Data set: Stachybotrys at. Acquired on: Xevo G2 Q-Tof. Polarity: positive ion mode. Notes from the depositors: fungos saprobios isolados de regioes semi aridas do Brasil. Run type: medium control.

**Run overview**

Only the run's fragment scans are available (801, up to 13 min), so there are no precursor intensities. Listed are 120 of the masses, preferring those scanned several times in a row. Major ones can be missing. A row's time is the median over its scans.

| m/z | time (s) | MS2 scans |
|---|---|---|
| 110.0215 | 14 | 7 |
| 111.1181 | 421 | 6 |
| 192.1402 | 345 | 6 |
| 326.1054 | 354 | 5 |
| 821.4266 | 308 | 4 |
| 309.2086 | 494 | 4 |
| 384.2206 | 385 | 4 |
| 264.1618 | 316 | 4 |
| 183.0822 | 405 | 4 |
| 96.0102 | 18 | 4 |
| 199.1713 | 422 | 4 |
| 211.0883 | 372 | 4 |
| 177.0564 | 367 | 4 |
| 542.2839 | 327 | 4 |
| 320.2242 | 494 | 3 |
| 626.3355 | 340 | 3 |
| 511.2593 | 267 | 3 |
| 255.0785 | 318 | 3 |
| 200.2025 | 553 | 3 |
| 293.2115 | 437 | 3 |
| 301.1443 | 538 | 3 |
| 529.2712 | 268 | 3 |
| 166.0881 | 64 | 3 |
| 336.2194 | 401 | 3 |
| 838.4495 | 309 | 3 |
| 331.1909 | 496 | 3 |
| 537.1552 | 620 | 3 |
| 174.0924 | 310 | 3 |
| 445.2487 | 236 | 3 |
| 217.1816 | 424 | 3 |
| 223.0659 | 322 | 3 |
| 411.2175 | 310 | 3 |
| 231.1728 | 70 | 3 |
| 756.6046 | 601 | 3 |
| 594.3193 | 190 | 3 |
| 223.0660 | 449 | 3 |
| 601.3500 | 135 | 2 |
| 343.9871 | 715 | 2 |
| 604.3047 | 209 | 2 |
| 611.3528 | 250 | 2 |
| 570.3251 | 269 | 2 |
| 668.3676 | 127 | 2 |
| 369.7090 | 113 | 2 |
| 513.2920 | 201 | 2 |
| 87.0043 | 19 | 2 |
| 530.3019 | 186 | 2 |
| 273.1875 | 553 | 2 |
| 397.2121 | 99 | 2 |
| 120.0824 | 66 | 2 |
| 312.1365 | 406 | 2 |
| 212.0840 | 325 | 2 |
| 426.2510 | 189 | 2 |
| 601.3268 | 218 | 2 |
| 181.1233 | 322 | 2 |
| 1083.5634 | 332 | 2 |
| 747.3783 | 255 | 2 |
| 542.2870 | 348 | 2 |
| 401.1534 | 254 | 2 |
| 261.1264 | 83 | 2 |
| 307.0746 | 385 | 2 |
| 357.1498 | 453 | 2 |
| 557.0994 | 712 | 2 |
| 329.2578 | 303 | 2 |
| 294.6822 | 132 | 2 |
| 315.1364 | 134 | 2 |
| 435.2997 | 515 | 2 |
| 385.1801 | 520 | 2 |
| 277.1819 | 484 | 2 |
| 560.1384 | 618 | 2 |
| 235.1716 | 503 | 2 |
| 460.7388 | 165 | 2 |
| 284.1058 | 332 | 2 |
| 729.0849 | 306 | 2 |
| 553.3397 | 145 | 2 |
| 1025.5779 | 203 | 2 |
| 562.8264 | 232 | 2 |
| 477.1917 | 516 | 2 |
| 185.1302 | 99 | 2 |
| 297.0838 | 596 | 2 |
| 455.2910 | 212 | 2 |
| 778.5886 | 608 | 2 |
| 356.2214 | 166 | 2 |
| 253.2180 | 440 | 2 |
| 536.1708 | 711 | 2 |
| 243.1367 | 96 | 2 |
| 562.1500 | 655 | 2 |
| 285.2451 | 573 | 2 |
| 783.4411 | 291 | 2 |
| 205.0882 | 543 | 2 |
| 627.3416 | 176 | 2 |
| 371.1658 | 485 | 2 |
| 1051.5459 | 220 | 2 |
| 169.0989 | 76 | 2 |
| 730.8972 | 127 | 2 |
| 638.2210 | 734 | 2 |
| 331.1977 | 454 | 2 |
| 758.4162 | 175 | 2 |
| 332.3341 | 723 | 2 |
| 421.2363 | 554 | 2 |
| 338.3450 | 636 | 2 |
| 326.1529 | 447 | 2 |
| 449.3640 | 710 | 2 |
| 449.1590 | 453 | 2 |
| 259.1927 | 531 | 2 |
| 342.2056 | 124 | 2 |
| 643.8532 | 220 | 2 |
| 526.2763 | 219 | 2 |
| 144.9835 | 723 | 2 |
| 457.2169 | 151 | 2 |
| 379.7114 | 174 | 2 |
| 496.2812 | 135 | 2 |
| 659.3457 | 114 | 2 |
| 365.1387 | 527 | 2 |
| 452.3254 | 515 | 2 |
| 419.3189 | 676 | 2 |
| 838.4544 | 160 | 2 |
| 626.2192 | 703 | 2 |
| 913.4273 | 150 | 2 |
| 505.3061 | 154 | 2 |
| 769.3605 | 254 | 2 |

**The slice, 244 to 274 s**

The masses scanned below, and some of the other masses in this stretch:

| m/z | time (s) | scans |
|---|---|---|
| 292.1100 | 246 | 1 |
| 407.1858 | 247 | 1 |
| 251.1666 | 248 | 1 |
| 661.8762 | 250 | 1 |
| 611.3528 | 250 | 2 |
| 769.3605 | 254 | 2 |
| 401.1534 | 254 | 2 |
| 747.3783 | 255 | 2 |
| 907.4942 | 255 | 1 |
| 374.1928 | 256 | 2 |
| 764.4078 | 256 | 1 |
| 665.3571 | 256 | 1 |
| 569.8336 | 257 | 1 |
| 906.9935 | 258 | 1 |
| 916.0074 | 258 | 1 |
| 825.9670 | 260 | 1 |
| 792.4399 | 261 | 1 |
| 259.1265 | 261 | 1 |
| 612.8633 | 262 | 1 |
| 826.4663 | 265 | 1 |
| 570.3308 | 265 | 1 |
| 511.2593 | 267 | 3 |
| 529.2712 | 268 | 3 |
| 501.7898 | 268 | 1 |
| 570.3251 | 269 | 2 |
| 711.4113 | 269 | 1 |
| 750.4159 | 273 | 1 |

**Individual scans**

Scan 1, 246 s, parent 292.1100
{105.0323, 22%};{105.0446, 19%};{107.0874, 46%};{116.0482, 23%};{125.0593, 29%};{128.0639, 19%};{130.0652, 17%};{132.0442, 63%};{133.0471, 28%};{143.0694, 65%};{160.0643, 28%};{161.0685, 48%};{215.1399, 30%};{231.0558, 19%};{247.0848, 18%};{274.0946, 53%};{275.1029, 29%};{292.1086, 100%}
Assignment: Ranked ion formulas (unconfirmed): C9H18N5O4S+, score 0.08. Precursor loses CH3NO to 247.0848, C5H8O4 to 160.0643. Low-mass fragments fit 130.0652 C9H8N+, 105.0446 C6H5N2+.

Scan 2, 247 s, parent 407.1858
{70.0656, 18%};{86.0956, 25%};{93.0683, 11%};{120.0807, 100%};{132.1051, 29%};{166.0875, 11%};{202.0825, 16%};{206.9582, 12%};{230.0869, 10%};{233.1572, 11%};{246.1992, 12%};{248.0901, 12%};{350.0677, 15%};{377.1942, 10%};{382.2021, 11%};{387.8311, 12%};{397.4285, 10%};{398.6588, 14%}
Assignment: Low-mass fragments fit 120.0807 C8H10N+, 86.0956 C5H12N+, 70.0656 C4H8N+.

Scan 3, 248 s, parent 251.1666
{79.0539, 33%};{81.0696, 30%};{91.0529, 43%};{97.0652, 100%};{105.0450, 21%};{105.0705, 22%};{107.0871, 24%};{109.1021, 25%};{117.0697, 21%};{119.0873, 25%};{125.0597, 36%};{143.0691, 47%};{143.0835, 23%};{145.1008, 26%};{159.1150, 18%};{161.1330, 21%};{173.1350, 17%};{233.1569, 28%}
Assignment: Low-mass fragments fit 161.1330 C12H17+, 109.1021 C8H13+, 105.0705 C8H9+.

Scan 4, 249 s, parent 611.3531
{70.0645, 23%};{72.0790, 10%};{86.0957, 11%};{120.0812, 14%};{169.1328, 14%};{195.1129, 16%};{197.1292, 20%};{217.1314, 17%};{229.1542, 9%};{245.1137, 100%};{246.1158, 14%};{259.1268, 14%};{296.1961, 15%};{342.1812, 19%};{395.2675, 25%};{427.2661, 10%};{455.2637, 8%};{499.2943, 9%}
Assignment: Low-mass fragments fit 120.0812 C8H10N+, 86.0957 C5H12N+, 70.0645 C4H8N+.

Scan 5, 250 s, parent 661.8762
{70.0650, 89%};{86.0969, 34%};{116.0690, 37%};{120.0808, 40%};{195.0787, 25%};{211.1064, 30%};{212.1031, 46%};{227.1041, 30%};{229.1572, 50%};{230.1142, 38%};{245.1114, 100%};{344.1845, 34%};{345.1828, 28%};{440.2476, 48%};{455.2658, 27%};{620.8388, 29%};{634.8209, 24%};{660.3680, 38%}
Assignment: Low-mass fragments fit 120.0808 C8H10N+, 86.0969 C5H12N+, 70.0650 C4H8N+.

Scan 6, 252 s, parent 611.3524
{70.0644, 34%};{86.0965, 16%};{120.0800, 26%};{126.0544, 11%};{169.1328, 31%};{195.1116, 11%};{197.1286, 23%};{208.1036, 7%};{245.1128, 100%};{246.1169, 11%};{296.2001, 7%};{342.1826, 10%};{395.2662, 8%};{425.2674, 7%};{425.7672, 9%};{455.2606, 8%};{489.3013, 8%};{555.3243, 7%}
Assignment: Low-mass fragments fit 120.0800 C8H10N+, 86.0965 C5H12N+, 70.0644 C4H8N+.

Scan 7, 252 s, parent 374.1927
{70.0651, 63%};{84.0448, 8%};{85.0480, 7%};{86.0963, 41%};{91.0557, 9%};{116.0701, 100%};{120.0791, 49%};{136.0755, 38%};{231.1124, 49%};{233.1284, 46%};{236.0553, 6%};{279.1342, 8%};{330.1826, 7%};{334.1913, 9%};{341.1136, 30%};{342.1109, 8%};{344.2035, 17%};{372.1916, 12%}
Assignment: Low-mass fragments fit 116.0701 C5H10NO2+, 86.0963 C5H12N+, 84.0448 C4H6NO+, 70.0651 C4H8N+.

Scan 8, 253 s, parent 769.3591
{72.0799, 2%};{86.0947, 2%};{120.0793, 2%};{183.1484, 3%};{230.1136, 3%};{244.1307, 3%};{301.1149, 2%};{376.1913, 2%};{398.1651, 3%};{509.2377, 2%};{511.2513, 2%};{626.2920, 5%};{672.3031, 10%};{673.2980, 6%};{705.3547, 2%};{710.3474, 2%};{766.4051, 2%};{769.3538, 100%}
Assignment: Likely formula C39H50N6O9 ([M+Na]+, ion C39H50N6NaO9+). Confidence 0.89. Likely class: Polypeptides. This ion alone may not settle the call.
Peak formulas, by exact mass:
- 72.0799 C4H10N+
- 120.0793 C6H11NNa+
- 183.1484 C10H19N2O+
- 626.2920 C33H41N5NaO6+ (loss of C6H9NO3)
- 710.3474 C38H49N5NaO7+ (loss of CHNO2)
- 769.3538 precursor

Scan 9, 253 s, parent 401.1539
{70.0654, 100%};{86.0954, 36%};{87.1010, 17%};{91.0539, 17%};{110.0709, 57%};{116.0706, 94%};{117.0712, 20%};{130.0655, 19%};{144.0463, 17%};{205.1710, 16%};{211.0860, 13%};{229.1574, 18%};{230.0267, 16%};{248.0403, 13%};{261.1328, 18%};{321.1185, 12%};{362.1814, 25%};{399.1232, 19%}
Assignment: Low-mass fragments fit 130.0655 C9H8N+, 116.0706 C5H10NO2+, 91.0539 C7H7+, 86.0954 C5H12N+, 70.0654 C4H8N+.

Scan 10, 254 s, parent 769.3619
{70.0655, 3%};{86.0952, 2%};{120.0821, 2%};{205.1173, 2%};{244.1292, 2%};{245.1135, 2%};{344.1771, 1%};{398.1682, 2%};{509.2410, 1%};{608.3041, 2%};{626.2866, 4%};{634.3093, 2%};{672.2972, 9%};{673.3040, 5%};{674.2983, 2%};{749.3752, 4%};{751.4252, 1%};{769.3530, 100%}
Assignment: Likely formula C39H50N6O9 ([M+Na]+, ion C39H50N6NaO9+). Confidence 0.87. Likely class: Polypeptides. This ion alone may not settle the call.
Peak formulas, by exact mass:
- 70.0655 C4H8N+
- 672.2972 C34H43N5NaO8+ (loss of C5H7NO)
- 673.3040 C34H44N5NaO8+•
- 769.3530 precursor

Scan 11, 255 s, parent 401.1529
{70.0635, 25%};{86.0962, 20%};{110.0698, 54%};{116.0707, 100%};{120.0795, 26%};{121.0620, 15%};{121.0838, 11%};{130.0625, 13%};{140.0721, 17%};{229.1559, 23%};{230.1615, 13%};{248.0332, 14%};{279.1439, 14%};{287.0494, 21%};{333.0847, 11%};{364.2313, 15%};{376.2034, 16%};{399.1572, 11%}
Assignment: Precursor loses C5H8 to 333.0847. Low-mass fragments fit 116.0707 C5H10NO2+, 86.0962 C5H12N+.

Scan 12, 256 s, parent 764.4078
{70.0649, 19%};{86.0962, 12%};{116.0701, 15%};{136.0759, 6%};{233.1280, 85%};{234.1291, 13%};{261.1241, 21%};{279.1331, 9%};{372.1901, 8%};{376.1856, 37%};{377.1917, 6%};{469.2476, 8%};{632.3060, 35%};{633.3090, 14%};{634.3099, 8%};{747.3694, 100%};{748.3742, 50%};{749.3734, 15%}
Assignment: Appears at about the same time as scan 8, and together they fit one molecule, C39H50N6O9, as [M+Na]+ there and [M+NH4]+ here. Without that clue: Best ion formula, uncertain: C44H54N5O7+. Confidence 0.72.
Peak formulas, by exact mass:
- 70.0649 C4H8N+
- 86.0962 C5H12N+
- 116.0701 C5H10NO2+
- 136.0759 C8H10NO+
- 233.1280 C13H17N2O2+
- 261.1241 C14H17N2O3+
- 279.1331 C14H19N2O4+
- 372.1901 C20H26N3O4+
- 376.1856 C19H26N3O5+
- 469.2476 C30H33N2O3+
- 632.3060 C34H42N5O7+ (loss of C10H12)
- 747.3694 C44H51N4O7+ (loss of NH3)

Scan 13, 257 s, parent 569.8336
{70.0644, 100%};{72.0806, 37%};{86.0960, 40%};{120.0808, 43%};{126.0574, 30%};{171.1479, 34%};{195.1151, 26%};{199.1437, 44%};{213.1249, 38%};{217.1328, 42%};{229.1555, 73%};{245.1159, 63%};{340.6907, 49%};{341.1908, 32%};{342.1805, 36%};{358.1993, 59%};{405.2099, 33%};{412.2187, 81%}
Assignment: Low-mass fragments fit 120.0808 C8H10N+, 86.0960 C5H12N+, 72.0806 C4H10N+, 70.0644 C4H8N+.

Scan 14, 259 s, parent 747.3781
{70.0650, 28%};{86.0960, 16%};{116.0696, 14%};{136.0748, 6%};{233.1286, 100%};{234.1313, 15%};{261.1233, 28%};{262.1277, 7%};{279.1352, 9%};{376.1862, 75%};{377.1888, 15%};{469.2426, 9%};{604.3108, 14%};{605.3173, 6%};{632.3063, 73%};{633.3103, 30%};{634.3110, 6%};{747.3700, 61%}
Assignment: Elutes with scan 8, and together they fit one molecule, C39H50N6O9, as [M+Na]+ there and [M+H]+ here. That would make the ion C39H51N6O9+.
Structure candidates for C39H50N6O9 [M+H]+, most likely first:
- 0.16 CC(C)CC(NC(=O)C(Cc1ccccc1)NC(=O)C1CCC(=O)N1)C(=O)N1CCCC1C(=O)NC(Cc1ccc(O)cc1)C(=O)N1CCCC1C(=O)O (in silico)
- 0.84 something else
Peak formulas, by exact mass:
- 70.0650 C4H8N+
- 86.0960 C5H12N+
- 116.0696 C5H10NO2+
- 136.0748 C8H10NO+
- 233.1286 C13H17N2O2+
- 261.1233 C14H17N2O3+
- 376.1862 C19H26N3O5+
- 604.3108 C33H42N5O6+ (loss of C6H9NO3)
- 632.3063 C34H42N5O7+ (loss of C5H9NO2)
- 747.3700 precursor

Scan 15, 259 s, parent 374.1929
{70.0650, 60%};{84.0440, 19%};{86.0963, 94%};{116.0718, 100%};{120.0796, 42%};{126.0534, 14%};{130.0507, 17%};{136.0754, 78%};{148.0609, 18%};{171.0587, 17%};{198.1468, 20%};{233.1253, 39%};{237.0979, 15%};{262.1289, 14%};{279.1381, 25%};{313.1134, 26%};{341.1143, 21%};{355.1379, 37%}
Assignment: Low-mass fragments fit 130.0507 C5H8NO3+, 86.0963 C5H12N+, 84.0440 C4H6NO+, 70.0650 C4H8N+.

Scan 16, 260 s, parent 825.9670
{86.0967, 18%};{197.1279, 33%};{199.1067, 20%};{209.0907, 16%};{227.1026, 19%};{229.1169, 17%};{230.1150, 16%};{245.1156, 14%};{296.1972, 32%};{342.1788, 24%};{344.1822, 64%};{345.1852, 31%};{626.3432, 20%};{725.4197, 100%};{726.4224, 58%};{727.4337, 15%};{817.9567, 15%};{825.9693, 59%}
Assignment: Low-mass fragments fit 86.0967 C5H12N+.

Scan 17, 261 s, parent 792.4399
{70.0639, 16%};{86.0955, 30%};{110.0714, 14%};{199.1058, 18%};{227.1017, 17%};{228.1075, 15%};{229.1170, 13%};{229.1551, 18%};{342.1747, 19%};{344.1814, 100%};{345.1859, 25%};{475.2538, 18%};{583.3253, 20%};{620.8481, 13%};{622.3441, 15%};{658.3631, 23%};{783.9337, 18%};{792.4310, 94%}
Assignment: Low-mass fragments fit 86.0955 C5H12N+.

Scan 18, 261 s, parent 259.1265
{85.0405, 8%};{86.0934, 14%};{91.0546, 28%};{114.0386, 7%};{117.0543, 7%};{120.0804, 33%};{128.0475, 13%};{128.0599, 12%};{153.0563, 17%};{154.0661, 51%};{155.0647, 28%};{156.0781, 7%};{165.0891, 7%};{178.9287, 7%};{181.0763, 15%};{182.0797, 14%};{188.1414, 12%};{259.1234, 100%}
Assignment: Best ion formula, uncertain: C18H15N2+. A better scan would help confirm this.

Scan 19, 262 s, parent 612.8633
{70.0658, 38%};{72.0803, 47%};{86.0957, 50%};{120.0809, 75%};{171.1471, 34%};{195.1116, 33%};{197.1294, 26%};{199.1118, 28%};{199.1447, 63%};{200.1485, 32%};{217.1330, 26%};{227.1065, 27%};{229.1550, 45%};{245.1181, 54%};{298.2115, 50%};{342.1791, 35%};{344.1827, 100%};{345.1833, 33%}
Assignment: Low-mass fragments fit 120.0809 C8H10N+, 86.0957 C5H12N+, 72.0803 C4H10N+, 70.0658 C4H8N+.

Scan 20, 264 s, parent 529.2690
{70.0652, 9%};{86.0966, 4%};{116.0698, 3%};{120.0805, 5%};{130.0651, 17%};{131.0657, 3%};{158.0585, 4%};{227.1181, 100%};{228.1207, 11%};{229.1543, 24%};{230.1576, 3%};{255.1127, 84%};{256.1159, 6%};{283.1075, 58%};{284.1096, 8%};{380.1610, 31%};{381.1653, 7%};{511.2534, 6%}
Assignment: Best ion formula, uncertain: C27H37N4O7+. This ion alone may not settle the call. Confidence 0.77.
Peak formulas, by exact mass:
- 70.0652 C4H8N+
- 86.0966 C5H12N+
- 120.0805 C8H10N+
- 130.0651 C9H8N+
- 227.1181 C14H15N2O+
- 229.1543 C11H21N2O3+
- 255.1127 C15H15N2O2+
- 283.1075 C16H15N2O3+
- 380.1610 C21H22N3O4+ (loss of C6H15NO3)
- 511.2534 C27H35N4O6+ (loss of H2O)

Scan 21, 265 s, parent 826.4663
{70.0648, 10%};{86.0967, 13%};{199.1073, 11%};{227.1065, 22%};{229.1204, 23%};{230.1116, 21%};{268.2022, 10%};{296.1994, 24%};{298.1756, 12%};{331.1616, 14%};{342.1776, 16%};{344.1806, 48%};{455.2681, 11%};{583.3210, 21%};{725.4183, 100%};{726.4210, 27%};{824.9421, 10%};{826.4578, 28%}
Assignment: Low-mass fragments fit 86.0967 C5H12N+, 70.0648 C4H8N+.

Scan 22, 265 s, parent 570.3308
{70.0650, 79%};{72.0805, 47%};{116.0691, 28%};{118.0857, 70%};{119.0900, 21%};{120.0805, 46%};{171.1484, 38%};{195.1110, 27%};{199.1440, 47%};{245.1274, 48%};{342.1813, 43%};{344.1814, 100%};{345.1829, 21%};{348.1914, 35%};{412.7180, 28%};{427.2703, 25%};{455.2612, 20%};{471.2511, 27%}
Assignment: Best ion formula, uncertain: C25H44N7O8+. The call may need more than this one scan. Confidence 0.66.
Peak formulas, by exact mass:
- 70.0650 C4H8N+
- 72.0805 C4H10N+
- 118.0857 C5H12NO2+
- 120.0805 C8H10N+
- 171.1484 C9H19N2O+
- 199.1440 C10H19N2O2+
- 245.1274 C14H17N2O2+
- 344.1814 C15H26N3O6+
- 348.1914 C18H26N3O4+

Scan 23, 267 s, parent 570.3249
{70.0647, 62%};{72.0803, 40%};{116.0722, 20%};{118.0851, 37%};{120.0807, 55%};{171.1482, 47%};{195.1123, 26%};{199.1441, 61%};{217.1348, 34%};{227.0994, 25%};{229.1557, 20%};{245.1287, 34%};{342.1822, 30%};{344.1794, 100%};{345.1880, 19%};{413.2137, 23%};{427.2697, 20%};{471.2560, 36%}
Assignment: Low-mass fragments fit 120.0807 C8H10N+, 118.0851 C5H12NO2+, 72.0803 C4H10N+, 70.0647 C4H8N+.

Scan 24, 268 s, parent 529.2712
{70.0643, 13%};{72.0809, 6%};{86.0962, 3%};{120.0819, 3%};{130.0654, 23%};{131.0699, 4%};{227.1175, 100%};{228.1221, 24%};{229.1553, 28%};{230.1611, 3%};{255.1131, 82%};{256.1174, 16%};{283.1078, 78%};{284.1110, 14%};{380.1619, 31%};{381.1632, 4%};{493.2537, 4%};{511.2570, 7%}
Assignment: Best ion formula, uncertain: C27H37N4O7+. This ion alone may not settle the call. Confidence 0.89.
Peak formulas, by exact mass:
- 70.0643 C4H8N+
- 72.0809 C4H10N+
- 130.0654 C9H8N+
- 227.1175 C14H15N2O+
- 229.1553 C11H21N2O3+
- 255.1131 C15H15N2O2+
- 283.1078 C16H15N2O3+
- 511.2570 C27H35N4O6+ (loss of H2O)

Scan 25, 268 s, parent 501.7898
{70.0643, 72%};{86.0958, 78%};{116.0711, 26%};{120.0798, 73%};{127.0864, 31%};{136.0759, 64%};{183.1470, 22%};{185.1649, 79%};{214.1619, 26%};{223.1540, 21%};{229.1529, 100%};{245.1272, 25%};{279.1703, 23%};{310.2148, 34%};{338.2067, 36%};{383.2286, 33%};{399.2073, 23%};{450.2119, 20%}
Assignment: Low-mass fragments fit 116.0711 C5H10NO2+, 86.0958 C5H12N+, 70.0643 C4H8N+.

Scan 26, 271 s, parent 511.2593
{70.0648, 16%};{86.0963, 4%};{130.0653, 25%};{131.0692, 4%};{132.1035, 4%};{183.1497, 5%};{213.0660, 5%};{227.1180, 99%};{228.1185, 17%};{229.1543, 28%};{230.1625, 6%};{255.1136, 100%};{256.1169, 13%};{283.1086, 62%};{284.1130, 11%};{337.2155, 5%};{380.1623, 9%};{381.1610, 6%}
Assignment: Likely formula C27H34N4O6 ([M+H]+, ion C27H35N4O6+). Confidence 0.95.
Peak formulas, by exact mass:
- 70.0648 C4H8N+
- 86.0963 C5H12N+
- 130.0653 C9H8N+
- 183.1497 C10H19N2O+
- 213.0660 C12H9N2O2+
- 227.1180 C14H15N2O+
- 229.1543 C11H21N2O3+
- 255.1136 C15H15N2O2+
- 283.1086 C16H15N2O3+
- 337.2155 C23H29O2+ (loss of C4H6N4O4)
- 381.1610 C25H21N2O2+

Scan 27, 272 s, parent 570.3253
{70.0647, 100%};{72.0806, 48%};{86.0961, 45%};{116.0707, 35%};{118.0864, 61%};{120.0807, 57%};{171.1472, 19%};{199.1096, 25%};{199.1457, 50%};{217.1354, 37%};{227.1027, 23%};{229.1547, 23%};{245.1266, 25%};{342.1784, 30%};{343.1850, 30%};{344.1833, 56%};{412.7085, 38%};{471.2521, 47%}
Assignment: Low-mass fragments fit 120.0807 C8H10N+, 118.0864 C5H12NO2+, 116.0707 C5H10NO2+, 86.0961 C5H12N+, 72.0806 C4H10N+, 70.0647 C4H8N+.

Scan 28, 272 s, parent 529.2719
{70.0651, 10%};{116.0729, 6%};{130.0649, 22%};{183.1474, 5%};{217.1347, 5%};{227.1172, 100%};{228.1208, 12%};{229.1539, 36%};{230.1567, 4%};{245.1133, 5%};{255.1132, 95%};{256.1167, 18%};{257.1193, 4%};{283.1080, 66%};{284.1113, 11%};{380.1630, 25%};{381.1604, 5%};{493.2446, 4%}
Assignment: Best ion formula, uncertain: C27H37N4O7+. This ion alone may not settle the call. Confidence 0.81.
Peak formulas, by exact mass:
- 70.0651 C4H8N+
- 130.0649 C9H8N+
- 217.1347 C13H17N2O+
- 227.1172 C14H15N2O+
- 229.1539 C11H21N2O3+
- 245.1133 C10H17N2O5+
- 255.1132 C15H15N2O2+
- 283.1080 C16H15N2O3+
- 380.1630 C26H22NO2+
- 381.1604 C25H21N2O2+

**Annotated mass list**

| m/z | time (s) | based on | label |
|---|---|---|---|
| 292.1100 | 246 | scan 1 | no label |
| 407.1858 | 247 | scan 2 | no label |
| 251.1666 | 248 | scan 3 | no label |
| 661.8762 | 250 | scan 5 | no label |
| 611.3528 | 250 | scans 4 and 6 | no label |
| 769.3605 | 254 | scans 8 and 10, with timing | probably [M+Na]+ of the molecule that gives 747.3783 (C39H50N6O9) |
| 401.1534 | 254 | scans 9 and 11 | no label |
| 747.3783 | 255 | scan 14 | probably C39H50N6O9 [M+H]+ |
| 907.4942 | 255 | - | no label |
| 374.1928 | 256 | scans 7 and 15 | no label |
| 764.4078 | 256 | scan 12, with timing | tentatively C44H54N5O7+, though it may just be [M+NH4]+ of the molecule that gives 747.3783 (C39H50N6O9) |
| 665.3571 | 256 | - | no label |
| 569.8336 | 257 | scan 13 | no label |
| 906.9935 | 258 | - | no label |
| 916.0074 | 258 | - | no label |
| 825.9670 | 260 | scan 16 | no label |
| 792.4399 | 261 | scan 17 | no label |
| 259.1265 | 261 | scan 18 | tentatively C18H15N2+ |
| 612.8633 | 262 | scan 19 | no label |
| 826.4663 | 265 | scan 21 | no label |
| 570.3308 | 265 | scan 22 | tentatively C25H44N7O8+ |
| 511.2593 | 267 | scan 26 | probably C27H34N4O6 [M+H]+ |
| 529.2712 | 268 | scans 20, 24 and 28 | tentatively C27H37N4O7+ |
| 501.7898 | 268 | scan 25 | no label |
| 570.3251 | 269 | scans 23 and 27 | no label |
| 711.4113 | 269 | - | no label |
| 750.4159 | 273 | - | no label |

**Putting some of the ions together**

- At 255 s, 2 masses probably come from one molecule, C39H50N6O9: 747.3783 [M+H]+ and 769.3605 [M+Na]+.